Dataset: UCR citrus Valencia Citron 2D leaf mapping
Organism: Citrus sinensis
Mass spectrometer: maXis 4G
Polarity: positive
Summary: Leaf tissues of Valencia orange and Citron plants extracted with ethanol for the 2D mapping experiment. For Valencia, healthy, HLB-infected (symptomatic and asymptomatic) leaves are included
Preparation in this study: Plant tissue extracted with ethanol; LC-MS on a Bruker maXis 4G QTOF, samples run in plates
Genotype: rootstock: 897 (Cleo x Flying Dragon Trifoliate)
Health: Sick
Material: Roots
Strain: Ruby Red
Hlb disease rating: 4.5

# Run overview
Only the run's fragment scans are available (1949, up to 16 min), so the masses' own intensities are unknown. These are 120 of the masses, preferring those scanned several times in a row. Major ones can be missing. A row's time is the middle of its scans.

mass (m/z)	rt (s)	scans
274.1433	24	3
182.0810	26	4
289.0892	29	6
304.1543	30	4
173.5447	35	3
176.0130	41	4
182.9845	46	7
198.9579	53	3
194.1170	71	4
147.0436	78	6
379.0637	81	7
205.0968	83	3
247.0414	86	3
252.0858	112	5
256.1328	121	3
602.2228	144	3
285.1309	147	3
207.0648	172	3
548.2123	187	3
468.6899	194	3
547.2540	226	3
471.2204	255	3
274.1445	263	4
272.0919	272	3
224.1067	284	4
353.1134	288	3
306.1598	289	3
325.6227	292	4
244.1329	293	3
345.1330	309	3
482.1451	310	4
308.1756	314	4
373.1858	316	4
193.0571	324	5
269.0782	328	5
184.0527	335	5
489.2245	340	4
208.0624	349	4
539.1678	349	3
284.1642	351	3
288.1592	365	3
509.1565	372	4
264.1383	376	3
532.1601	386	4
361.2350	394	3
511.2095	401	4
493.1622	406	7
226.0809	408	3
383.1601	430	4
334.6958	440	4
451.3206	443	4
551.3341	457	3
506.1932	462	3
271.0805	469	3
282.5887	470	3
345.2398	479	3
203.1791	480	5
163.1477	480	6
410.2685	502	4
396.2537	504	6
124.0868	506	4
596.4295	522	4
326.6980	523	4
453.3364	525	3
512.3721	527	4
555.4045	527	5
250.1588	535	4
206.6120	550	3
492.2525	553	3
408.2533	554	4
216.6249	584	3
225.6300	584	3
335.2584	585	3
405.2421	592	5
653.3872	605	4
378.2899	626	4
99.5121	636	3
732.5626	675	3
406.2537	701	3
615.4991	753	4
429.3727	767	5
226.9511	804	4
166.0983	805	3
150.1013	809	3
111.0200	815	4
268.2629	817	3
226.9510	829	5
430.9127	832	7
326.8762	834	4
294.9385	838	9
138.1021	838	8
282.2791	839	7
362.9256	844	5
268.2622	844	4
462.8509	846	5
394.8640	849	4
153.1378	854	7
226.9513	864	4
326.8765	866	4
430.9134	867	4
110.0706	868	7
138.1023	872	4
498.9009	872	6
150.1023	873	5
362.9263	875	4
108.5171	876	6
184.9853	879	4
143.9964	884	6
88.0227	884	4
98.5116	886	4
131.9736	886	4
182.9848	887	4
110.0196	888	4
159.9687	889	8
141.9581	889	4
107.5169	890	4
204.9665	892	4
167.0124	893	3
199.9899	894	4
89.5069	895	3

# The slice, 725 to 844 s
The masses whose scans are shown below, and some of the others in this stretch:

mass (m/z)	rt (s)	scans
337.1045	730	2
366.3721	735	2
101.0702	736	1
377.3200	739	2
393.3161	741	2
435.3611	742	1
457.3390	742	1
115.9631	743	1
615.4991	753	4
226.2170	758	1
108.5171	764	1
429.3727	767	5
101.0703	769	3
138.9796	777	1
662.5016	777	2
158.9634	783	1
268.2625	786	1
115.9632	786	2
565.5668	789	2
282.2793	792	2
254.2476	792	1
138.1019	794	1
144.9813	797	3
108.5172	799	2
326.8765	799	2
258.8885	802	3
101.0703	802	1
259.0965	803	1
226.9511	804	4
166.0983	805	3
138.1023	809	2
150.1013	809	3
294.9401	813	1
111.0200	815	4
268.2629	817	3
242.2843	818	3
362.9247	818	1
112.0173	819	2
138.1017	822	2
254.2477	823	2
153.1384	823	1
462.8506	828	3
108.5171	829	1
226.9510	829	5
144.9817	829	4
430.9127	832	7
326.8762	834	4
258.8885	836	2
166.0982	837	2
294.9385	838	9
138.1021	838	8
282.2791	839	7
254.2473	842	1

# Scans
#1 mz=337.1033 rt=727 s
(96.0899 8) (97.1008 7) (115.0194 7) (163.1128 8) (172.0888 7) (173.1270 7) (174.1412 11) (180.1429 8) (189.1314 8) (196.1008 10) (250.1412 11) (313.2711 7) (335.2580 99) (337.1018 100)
Tentative composition C18H18NaO5+. This scan alone may not settle the call.

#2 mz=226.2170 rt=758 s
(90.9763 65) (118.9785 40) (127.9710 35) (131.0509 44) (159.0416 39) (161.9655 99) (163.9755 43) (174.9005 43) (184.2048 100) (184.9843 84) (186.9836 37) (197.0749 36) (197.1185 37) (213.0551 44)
Tentative composition C14H28NO+. Some main peaks are unassigned, so the spectrum may be mixed.

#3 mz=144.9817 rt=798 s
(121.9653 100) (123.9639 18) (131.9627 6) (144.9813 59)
Likely inorganic or metal-containing ion.

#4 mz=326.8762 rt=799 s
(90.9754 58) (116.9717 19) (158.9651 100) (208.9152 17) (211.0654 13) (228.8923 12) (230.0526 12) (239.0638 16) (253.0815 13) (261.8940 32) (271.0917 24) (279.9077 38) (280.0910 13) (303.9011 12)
Likely inorganic or metal-containing ion. This scan alone may not settle the call.

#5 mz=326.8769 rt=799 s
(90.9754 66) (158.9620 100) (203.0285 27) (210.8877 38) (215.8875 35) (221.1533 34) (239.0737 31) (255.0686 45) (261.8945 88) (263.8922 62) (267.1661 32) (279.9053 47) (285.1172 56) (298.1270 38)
Likely inorganic or metal-containing ion. This scan alone may not settle the call.

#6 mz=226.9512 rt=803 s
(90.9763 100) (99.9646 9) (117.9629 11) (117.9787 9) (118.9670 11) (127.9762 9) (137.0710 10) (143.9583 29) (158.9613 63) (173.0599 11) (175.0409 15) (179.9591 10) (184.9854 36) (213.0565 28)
Likely salt cluster ion. This scan alone may not settle the call.

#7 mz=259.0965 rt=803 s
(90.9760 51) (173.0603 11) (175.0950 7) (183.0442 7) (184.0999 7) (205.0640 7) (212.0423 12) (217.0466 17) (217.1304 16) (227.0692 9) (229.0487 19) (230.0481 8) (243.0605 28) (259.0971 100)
Ion C15H15O4+, likely [M+H]+ of C15H14O4; structure open.

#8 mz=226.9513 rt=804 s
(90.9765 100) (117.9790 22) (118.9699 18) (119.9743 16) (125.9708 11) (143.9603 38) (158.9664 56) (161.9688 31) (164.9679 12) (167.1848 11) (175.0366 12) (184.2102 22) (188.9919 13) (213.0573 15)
Likely salt cluster ion. This scan alone may not settle the call.

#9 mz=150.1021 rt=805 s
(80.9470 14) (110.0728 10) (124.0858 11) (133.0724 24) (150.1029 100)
Ion formula C8H12N3+; adduct and structure open. This scan alone may not settle the call.

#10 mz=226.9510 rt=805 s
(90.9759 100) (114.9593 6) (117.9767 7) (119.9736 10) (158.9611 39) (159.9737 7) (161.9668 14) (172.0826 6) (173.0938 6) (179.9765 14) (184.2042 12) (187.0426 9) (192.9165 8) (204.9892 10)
Likely salt cluster ion. This scan alone may not settle the call.

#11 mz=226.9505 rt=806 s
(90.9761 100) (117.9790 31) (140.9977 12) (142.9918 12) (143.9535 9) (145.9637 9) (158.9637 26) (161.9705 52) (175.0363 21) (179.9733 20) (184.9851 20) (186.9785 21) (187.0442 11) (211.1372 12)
Likely salt cluster ion.

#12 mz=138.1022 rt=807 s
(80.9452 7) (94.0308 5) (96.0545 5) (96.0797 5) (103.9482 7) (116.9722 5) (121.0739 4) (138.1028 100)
Ion C7H12N3+, likely [M+H]+ of C7H11N3; structure open.

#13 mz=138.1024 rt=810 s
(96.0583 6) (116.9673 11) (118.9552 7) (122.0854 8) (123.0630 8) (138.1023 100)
Ion C7H12N3+, likely [M+H]+ of C7H11N3; structure open.

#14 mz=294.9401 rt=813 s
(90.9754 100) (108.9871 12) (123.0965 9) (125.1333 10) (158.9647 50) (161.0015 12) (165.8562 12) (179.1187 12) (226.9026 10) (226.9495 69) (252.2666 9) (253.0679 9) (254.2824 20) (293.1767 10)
Likely salt cluster ion.

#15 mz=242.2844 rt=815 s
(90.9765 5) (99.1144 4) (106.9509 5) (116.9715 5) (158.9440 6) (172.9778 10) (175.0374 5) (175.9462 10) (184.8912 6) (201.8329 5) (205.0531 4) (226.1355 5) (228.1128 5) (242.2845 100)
Tentative composition C16H36N+.

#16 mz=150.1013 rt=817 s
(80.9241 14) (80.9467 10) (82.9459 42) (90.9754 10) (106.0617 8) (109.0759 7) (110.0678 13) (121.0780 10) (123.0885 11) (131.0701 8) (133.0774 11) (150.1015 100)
Tentative composition C8H12N3+. This scan alone may not settle the call.

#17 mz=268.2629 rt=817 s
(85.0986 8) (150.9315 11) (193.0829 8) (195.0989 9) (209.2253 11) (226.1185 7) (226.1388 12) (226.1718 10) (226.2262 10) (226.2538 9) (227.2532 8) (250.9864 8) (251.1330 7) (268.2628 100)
Ion formula C17H34NO+; adduct and structure open. This scan alone may not settle the call.

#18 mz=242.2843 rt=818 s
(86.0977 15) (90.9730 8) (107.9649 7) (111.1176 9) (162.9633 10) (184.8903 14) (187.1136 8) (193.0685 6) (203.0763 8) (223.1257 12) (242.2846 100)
Tentative composition C16H36N+.

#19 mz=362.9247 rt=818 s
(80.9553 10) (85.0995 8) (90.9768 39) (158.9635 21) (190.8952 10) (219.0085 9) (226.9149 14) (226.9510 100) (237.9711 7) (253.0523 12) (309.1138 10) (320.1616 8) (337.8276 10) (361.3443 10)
Likely salt cluster ion. This scan alone may not settle the call.

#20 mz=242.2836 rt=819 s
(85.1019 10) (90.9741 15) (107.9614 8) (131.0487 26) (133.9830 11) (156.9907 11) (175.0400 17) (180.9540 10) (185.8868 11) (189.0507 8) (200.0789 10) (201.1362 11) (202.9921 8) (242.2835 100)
Tentative composition C16H36N+. This scan alone may not settle the call.

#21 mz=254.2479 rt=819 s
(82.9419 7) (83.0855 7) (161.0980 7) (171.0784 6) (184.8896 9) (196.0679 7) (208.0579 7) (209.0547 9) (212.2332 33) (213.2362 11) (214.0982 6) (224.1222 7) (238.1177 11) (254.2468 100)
Tentative composition C16H32NO+. This scan alone may not settle the call.

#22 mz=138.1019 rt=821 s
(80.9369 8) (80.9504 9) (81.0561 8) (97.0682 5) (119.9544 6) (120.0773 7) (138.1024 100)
Ion formula C7H12N3+; adduct and structure open. This scan alone may not settle the call.

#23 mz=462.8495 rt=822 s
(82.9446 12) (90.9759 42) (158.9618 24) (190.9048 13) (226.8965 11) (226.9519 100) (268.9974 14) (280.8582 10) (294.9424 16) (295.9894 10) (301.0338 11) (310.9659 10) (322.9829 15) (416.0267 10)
Likely inorganic or metal-containing ion. This scan alone may not settle the call.

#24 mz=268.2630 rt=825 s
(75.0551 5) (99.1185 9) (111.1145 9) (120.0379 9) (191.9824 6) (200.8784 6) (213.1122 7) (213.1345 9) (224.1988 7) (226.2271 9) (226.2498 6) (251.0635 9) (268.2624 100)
Tentative composition C17H34NO+. This scan alone may not settle the call.

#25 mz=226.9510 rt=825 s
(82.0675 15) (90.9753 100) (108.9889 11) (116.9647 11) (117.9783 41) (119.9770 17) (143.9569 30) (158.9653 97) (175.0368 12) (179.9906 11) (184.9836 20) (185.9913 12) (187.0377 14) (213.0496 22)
Likely salt cluster ion. This scan alone may not settle the call.

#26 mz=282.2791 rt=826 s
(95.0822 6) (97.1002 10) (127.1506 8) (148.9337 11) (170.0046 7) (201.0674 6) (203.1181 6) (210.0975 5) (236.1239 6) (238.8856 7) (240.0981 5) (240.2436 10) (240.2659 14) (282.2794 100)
Tentative composition C18H36NO+.

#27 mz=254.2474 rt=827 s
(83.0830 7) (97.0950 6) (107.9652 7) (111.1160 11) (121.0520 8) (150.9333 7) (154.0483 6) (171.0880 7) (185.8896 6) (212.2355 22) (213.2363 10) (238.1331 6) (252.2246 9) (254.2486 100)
Tentative composition C16H32NO+.

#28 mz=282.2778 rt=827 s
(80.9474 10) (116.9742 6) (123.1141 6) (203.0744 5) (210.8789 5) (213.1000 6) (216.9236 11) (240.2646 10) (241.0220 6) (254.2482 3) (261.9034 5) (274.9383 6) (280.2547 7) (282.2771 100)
Tentative composition C18H36NO+. This scan alone may not settle the call.

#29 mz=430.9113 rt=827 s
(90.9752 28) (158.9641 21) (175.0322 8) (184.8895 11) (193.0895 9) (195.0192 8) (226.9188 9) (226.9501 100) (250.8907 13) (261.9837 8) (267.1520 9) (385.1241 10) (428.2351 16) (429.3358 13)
Likely salt cluster ion. This scan alone may not settle the call.

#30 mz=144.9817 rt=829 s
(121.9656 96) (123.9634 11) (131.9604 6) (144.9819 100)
Likely inorganic or metal-containing ion.

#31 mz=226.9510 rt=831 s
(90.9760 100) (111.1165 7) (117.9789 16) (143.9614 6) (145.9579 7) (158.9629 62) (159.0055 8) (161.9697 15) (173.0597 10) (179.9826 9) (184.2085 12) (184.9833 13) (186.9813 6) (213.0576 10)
Likely salt cluster ion.

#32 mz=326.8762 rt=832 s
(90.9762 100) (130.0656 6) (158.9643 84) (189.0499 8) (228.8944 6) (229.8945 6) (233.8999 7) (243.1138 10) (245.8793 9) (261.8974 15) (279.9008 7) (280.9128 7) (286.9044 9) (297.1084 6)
Likely inorganic or metal-containing ion. This scan alone may not settle the call.

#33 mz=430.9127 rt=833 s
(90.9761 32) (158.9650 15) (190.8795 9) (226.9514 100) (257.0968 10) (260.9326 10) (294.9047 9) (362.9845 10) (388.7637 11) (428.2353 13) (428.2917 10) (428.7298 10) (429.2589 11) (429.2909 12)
Likely salt cluster ion. This scan alone may not settle the call.

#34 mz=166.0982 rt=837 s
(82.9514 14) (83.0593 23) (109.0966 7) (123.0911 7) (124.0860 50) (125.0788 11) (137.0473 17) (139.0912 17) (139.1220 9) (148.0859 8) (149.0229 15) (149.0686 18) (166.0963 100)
Tentative composition C8H12N3O+. This scan alone may not settle the call.

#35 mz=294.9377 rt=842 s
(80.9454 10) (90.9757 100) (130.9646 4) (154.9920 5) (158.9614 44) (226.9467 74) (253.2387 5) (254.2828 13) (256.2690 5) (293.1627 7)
Likely salt cluster ion.

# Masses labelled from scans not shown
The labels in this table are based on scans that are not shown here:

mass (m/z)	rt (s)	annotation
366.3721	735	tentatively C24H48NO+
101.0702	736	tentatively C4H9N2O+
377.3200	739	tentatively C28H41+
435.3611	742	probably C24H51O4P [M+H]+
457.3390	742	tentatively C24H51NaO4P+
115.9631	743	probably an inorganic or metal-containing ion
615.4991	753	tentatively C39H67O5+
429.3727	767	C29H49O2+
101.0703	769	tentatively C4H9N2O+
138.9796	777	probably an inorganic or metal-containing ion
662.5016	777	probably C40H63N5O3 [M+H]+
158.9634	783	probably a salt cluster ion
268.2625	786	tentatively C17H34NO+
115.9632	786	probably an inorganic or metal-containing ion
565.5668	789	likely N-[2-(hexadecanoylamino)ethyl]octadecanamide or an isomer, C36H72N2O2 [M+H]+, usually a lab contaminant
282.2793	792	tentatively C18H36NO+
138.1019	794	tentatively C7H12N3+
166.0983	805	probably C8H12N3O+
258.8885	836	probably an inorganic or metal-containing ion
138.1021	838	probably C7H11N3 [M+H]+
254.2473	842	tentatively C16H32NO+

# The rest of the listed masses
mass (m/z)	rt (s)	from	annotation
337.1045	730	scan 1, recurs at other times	tentatively C18H18NaO5+ (perhaps background, or a peak's tail)
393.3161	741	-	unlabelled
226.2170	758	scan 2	tentatively C14H28NO+ (the spectrum may be mixed)
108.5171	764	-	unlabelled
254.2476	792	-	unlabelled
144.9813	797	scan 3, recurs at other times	probably an inorganic or metal-containing ion (perhaps background, or a peak's tail)
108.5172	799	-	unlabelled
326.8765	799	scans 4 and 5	probably an inorganic or metal-containing ion
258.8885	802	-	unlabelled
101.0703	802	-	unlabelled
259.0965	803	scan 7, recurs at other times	probably C15H14O4 [M+H]+ (perhaps background, or a peak's tail)
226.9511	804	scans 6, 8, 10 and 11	probably a salt cluster ion
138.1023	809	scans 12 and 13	probably C7H11N3 [M+H]+
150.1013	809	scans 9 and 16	probably C8H12N3+
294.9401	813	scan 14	probably a salt cluster ion
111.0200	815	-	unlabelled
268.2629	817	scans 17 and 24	probably C17H34NO+
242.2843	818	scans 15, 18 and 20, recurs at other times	tentatively C16H36N+ (perhaps background, or a peak's tail)
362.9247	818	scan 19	probably a salt cluster ion
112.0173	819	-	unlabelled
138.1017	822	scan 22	probably C7H12N3+
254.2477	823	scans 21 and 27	tentatively C16H32NO+
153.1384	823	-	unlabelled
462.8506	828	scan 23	probably an inorganic or metal-containing ion
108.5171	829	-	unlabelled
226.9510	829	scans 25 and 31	probably a salt cluster ion
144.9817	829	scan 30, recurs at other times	probably an inorganic or metal-containing ion (perhaps background, or a peak's tail)
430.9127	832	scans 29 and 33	probably a salt cluster ion
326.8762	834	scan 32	probably an inorganic or metal-containing ion
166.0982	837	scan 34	tentatively C8H12N3O+
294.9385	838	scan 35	probably a salt cluster ion
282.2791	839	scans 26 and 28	tentatively C18H36NO+